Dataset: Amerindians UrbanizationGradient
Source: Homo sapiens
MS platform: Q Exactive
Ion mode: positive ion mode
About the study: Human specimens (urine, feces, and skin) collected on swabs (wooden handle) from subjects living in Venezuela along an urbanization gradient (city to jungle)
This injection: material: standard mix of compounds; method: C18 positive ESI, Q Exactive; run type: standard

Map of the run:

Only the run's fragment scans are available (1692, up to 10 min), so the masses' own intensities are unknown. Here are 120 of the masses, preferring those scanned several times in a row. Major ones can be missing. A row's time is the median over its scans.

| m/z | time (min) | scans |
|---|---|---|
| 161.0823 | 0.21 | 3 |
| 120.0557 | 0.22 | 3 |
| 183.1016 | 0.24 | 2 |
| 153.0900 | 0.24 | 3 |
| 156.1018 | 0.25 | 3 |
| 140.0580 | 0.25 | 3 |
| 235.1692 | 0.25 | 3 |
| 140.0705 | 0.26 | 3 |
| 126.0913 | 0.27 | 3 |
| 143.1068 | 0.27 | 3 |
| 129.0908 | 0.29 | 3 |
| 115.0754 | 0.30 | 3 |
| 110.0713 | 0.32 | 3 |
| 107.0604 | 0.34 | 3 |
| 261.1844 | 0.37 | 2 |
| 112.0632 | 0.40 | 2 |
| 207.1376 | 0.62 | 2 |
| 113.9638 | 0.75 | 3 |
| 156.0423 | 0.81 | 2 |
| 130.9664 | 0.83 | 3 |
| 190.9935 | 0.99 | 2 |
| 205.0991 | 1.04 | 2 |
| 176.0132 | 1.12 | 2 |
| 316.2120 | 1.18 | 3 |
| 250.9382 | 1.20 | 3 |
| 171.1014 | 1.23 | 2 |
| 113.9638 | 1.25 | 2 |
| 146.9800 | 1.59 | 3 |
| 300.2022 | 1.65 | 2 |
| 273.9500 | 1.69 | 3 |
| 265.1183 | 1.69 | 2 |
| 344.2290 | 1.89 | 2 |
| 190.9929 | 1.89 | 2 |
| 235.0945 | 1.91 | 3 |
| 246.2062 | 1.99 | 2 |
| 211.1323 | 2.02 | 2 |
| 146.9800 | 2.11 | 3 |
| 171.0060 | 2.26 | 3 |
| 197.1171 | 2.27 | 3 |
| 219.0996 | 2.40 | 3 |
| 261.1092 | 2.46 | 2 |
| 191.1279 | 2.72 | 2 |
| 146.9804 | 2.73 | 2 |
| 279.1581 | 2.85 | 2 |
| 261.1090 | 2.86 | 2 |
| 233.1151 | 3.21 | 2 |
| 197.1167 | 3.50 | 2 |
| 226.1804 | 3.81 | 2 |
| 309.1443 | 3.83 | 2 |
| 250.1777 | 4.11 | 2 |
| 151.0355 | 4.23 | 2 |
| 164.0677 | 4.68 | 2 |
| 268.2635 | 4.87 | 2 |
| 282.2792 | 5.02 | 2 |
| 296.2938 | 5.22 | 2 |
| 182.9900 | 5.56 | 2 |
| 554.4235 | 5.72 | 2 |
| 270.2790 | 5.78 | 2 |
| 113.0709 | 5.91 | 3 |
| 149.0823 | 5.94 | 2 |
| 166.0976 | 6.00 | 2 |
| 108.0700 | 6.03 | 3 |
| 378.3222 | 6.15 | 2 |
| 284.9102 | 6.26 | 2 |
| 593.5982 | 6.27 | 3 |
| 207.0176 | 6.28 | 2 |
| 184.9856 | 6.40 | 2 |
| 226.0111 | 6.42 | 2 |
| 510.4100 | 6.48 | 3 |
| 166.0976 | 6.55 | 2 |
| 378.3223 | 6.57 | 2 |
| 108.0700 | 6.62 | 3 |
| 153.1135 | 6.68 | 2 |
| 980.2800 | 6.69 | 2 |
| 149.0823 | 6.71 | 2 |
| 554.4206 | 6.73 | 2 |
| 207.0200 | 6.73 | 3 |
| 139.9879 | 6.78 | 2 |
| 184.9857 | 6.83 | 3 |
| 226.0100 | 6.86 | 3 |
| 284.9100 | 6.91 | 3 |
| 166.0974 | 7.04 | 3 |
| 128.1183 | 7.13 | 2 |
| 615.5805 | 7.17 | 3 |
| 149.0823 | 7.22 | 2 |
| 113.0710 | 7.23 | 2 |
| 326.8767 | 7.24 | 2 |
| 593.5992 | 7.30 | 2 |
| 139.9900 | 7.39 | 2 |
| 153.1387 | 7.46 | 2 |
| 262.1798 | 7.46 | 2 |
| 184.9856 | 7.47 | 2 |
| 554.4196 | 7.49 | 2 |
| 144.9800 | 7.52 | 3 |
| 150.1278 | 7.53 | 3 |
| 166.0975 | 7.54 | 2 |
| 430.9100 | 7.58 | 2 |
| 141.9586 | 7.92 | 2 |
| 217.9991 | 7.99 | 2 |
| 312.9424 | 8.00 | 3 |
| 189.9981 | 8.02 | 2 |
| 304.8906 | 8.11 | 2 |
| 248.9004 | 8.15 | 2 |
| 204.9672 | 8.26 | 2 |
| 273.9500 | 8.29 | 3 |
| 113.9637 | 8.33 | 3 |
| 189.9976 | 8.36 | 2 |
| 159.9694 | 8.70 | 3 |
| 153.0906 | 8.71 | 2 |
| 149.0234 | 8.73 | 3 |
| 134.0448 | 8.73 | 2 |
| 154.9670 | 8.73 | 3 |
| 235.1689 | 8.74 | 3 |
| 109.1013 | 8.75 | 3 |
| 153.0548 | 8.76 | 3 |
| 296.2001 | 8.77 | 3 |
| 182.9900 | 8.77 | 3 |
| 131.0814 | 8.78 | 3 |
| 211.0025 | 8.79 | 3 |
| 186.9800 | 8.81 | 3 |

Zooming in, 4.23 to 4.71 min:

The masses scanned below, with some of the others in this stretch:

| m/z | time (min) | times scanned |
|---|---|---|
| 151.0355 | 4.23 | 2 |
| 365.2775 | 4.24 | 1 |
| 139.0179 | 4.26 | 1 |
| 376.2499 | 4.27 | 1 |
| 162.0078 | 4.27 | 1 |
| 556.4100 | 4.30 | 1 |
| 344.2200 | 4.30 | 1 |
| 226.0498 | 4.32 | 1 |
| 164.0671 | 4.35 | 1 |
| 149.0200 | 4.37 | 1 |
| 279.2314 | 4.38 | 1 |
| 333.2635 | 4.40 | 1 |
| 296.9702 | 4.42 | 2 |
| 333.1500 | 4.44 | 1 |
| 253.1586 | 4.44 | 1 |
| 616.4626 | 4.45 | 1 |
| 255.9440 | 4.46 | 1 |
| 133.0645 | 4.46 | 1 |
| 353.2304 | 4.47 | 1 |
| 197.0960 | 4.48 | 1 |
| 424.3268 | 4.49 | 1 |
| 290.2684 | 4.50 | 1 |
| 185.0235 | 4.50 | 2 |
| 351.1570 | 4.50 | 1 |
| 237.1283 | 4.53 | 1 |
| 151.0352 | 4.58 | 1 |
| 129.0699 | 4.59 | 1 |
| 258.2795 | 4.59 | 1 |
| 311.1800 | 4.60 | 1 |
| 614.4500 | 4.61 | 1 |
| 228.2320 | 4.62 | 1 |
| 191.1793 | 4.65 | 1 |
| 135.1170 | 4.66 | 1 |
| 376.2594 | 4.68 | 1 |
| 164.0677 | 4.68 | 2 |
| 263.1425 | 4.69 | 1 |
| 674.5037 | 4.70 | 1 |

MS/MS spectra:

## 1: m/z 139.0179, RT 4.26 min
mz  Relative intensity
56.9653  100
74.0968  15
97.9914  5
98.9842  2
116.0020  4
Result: Reads as calcium adduct ion (CaC4H7N2O+).

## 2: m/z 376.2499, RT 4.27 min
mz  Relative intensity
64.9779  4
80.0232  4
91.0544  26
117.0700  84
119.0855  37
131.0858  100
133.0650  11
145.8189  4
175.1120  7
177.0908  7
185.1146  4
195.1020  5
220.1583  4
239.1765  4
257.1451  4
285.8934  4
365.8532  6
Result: Fragments with one fitting formula: 131.0858 C10H11+, 119.0855 C9H11+, 117.0700 C9H9+, 91.0544 C7H7+. Commonly read as 91.0544 (benzyl or tropylium), though other structures fit. Tentative formulas, best first: C19H38NO4S+, score 0.15. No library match.

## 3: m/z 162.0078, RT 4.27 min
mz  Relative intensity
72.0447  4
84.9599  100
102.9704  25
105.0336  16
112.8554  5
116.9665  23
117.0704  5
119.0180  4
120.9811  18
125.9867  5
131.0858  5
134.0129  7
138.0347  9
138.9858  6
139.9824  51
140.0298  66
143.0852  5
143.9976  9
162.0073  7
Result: Reads as inorganic or metal-containing ion.

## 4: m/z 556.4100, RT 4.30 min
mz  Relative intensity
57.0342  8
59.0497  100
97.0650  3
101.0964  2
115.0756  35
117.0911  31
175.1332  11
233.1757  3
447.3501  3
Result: Fragments with one fitting formula: 117.0911 C6H13O2+, 115.0756 C6H11O2+, 59.0497 C3H7O+, 57.0342 C3H5O+. Tentative formulas, best first: C33H54N3O4+, score 0.32. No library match.

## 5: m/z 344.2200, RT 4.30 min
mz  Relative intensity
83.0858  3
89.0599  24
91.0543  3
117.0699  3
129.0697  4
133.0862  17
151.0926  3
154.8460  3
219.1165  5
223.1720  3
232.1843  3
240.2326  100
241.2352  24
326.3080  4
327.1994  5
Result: Fragments with one fitting formula: 133.0862 C6H13O3+, 89.0599 C4H9O2+. Commonly read as 133.0862 (polyethylene glycol unit), 89.0599 (polyethylene glycol unit), though other structures fit. No formula scored well. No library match.

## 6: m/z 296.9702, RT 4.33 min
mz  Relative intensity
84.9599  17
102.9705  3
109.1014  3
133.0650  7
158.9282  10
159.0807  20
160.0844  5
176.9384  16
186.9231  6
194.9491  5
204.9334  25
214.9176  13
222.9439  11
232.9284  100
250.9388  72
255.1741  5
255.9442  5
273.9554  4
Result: Reads as inorganic or metal-containing ion.

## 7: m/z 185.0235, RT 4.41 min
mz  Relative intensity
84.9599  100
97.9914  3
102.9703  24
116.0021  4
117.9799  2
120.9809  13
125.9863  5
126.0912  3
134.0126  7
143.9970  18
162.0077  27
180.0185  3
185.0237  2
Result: Reads as calcium adduct ion (CaC5H9N2O3+).

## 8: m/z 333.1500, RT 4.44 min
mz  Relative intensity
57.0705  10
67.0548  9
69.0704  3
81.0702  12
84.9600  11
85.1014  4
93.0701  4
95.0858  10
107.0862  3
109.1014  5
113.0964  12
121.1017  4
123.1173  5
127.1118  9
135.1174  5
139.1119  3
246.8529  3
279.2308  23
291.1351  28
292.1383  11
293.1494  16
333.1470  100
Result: Fragments with one fitting formula: 139.1119 C9H15O+, 135.1174 C10H15+, 127.1118 C8H15O+, 123.1173 C9H15+, 121.1017 C9H13+, 113.0964 C7H13O+, 109.1014 C8H13+, 107.0862 C8H11+, 95.0858 C7H11+, 93.0701 C7H9+, 85.1014 C6H13+, 81.0702 C6H9+, 69.0704 C5H9+, 67.0548 C5H7+, 57.0705 C4H9+. No formula scored well. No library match.

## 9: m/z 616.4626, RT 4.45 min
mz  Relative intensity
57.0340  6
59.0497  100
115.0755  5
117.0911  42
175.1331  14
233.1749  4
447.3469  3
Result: [M+NH4]+ of C30H62O11, probably PPG (10), CC(O)COC(C)COC(C)COC(C)COC(C)COC(C)COC(C)COC(C)COC(C)COC(C)CO.
Fragment ions:
  57.0340 C3H5O+
  59.0497 C3H7O+
  115.0755 C6H11O2+
  117.0911 C6H13O2+
  175.1331 C9H19O3+
  233.1749 C12H25O4+
Chance of each structure for C30H62O11 [M+NH4]+:
  PPG (10), CC(O)COC(C)COC(C)COC(C)COC(C)COC(C)COC(C)COC(C)COC(C)COC(C)CO (0.81)
  CC(O)COC(C)COC(C)COC(C)COC(C)COCC(C)OCC(C)OCC(C)OCC(C)OCC(C)O (0.06)
  none of these (0.13)

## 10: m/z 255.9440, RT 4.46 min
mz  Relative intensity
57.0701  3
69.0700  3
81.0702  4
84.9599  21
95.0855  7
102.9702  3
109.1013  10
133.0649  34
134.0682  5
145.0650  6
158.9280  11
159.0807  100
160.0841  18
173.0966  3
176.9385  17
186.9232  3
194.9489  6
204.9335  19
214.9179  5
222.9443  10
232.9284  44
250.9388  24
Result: Reads as inorganic or metal-containing ion.

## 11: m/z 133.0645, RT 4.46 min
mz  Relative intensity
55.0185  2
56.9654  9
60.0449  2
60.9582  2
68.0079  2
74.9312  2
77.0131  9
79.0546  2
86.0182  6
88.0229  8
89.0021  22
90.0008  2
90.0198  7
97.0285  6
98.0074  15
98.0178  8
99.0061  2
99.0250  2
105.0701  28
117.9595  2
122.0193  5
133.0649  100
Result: Composition C9H9O+; not identified further.

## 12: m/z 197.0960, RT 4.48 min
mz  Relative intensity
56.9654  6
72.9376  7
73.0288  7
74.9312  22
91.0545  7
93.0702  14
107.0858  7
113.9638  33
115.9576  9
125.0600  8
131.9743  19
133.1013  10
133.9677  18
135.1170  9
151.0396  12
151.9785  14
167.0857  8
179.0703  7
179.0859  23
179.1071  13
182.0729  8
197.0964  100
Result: Losses from the precursor: H2O to 179.0859, CH2O to 167.0857. Fragments with one fitting formula: 135.1170 C10H15+, 133.1013 C10H13+, 91.0545 C7H7+. Commonly read as 91.0545 (benzyl or tropylium), though other structures fit. No formula scored well. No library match.

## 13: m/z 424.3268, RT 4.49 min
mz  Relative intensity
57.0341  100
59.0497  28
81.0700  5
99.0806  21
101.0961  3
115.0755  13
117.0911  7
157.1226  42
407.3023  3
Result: [M+NH4]+ of C21H42O7; best candidate, uncertain: C=CCOCC(C)OCC(C)OCC(C)OCC(C)OCC(C)OCC(C)O.
Fragment ions:
  57.0341 C3H5O+
  59.0497 C3H7O+
  81.0700 C6H9+
  99.0806 C6H11O+
  115.0755 C6H11O2+
  117.0911 C6H13O2+
  157.1226 C9H17O2+
Chance of each structure for C21H42O7 [M+NH4]+:
  C=CCOCC(C)OCC(C)OCC(C)OCC(C)OCC(C)OCC(C)O (0.62)
  C=CCOC(C)COC(C)COC(C)COC(C)COC(C)COC(C)CO (in silico) (0.03)
  none of these (0.35)

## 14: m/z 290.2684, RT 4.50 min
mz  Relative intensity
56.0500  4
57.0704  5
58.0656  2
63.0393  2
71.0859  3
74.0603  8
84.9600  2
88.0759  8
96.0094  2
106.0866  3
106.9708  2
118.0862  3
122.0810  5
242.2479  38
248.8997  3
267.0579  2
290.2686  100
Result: C16H36NO3+; most likely C16H35NO3 as [M+H]+. No structure assigned.
Fragment ions:
  56.0500 C3H6N+
  57.0704 C4H9+
  58.0656 C3H8N+
  71.0859 C5H11+
  74.0603 C3H8NO+
  88.0759 C4H10NO+
  106.0866 C4H12NO2+
  118.0862 C5H12NO2+
  122.0810 C4H12NO3+
  242.2479 C15H32NO+
  290.2686 precursor
Chance of each structure for C16H35NO3 [M+H]+:
  N,N-bis(2-hydroxyethyl)dodecan-1-amine oxide, CCCCCCCCCCCC[N+]([O-])(CCO)CCO (0.49)
  none of these (0.51)

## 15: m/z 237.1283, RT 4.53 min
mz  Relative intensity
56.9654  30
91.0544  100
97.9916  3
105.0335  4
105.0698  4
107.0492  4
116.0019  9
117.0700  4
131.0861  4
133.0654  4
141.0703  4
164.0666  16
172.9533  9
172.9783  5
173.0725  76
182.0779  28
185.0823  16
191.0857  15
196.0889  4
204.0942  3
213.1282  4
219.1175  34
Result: Best ion formula, uncertain: C17H17O+. A better scan would help confirm this. Much of the strong signal is not assigned to this ion.

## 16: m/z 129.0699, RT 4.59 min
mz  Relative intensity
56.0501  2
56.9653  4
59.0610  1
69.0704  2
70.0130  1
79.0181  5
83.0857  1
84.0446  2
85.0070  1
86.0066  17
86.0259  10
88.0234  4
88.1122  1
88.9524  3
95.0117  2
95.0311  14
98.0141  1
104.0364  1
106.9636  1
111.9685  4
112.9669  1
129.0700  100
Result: Best ion formula, uncertain: C10H9+.

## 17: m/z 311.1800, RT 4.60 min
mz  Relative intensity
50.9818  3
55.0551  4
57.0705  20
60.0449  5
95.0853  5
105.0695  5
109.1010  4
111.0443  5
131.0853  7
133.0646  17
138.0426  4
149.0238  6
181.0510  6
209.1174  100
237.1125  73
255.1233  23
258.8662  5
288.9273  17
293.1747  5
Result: Fragments with one fitting formula: 131.0853 C10H11+, 111.0443 C6H7O2+, 105.0695 C8H9+, 57.0705 C4H9+. No formula scored well. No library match.

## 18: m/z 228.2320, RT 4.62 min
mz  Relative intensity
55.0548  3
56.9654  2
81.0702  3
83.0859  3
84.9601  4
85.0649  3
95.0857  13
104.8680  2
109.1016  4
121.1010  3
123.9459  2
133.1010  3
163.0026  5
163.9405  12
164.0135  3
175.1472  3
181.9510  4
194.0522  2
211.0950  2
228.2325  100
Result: Best ion formula, uncertain: C14H30NO+.

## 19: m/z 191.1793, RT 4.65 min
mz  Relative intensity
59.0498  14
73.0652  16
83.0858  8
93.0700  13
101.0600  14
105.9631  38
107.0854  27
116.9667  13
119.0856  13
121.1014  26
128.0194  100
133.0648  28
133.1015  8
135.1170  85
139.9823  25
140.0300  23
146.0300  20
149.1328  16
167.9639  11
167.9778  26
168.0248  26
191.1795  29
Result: Best ion formula, uncertain: C14H23+. Much of the strong signal is not assigned to this ion.

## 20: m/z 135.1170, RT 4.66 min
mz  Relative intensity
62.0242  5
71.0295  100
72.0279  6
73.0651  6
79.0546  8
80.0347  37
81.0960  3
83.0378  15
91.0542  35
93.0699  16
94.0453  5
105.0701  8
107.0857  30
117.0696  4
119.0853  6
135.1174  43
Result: Composition C10H15+; not identified further.

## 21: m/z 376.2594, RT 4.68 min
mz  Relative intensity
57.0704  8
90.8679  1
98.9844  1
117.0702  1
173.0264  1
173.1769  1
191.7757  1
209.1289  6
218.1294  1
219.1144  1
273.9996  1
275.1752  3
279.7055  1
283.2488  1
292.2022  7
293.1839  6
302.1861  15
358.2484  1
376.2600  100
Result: [M+H]+ of C21H33N3O3, probably CC(C)(C)C(=O)Nc1cc(NC(=O)C(C)(C)C)cc(NC(=O)C(C)(C)C)c1.
Fragment ions:
  57.0704 C4H9+ (*C(C)(C)C)
  117.0702 C9H9+
  209.1289 C11H17N2O2+
  218.1294 C12H16N3O+
  275.1752 C16H23N2O2+ (*c1cc(NC(=O)C(C)(C)C)cc(NC(=O)C(C)(C)C)c1)
  292.2022 C16H26N3O2+ (*Nc1cc(NC(=O)C(C)(C)C)cc(NC(=O)C(C)(C)C)c1)
  302.1861 C17H24N3O2+
  358.2484 C21H32N3O2+
  376.2600 precursor
Chance of each structure for C21H33N3O3 [M+H]+:
  CC(C)(C)C(=O)Nc1cc(NC(=O)C(C)(C)C)cc(NC(=O)C(C)(C)C)c1 (0.75)
  none of these (0.25)

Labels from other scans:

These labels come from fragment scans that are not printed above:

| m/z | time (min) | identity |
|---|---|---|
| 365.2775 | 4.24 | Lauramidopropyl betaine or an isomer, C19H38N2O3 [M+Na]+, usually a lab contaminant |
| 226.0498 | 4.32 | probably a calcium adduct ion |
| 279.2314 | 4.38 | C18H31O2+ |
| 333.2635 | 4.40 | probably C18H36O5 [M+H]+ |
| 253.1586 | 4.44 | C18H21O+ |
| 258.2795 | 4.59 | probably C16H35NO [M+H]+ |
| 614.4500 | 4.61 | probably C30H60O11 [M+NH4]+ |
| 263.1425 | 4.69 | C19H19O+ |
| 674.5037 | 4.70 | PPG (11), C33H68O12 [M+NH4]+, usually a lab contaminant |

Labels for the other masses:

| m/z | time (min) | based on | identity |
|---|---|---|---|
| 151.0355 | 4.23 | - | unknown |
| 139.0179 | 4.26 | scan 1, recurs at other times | probably a calcium adduct ion (perhaps background, or a peak's tail) |
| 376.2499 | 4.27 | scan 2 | unknown |
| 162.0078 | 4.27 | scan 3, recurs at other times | probably an inorganic or metal-containing ion (perhaps background, or a peak's tail) |
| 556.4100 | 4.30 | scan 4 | unknown |
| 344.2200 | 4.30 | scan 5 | unknown |
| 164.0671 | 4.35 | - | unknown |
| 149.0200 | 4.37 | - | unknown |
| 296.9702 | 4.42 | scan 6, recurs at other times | probably an inorganic or metal-containing ion (perhaps background, or a peak's tail) |
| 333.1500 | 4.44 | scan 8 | unknown |
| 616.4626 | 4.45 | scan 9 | likely PPG (10), C30H62O11 [M+NH4]+, usually a lab contaminant |
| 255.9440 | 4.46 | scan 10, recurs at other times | probably an inorganic or metal-containing ion (perhaps background, or a peak's tail) |
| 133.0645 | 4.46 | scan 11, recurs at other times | probably C9H9O+ (perhaps background, or a peak's tail) |
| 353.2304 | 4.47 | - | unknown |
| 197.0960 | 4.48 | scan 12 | unknown |
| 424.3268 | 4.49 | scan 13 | tentatively C=CCOCC(C)OCC(C)OCC(C)OCC(C)OCC(C)OCC(C)O, C21H42O7 [M+NH4]+, usually a lab contaminant |
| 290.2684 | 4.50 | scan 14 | probably C16H35NO3 [M+H]+ |
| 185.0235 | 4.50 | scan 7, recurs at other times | probably a calcium adduct ion (perhaps background, or a peak's tail) |
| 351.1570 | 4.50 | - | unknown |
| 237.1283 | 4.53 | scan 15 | tentatively C17H17O+ (the spectrum may be mixed) |
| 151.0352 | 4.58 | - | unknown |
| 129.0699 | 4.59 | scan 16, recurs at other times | tentatively C10H9+ (perhaps background, or a peak's tail) |
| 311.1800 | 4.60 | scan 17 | unknown |
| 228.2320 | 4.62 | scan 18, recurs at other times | tentatively C14H30NO+ (perhaps background, or a peak's tail) |
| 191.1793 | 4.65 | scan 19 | tentatively C14H23+ (the spectrum may be mixed) |
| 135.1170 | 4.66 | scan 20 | probably C10H15+ |
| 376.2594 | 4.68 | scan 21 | likely CC(C)(C)C(=O)Nc1cc(NC(=O)C(C)(C)C)cc(NC(=O)C(C)(C)C)c1, C21H33N3O3 [M+H]+, usually a lab contaminant |
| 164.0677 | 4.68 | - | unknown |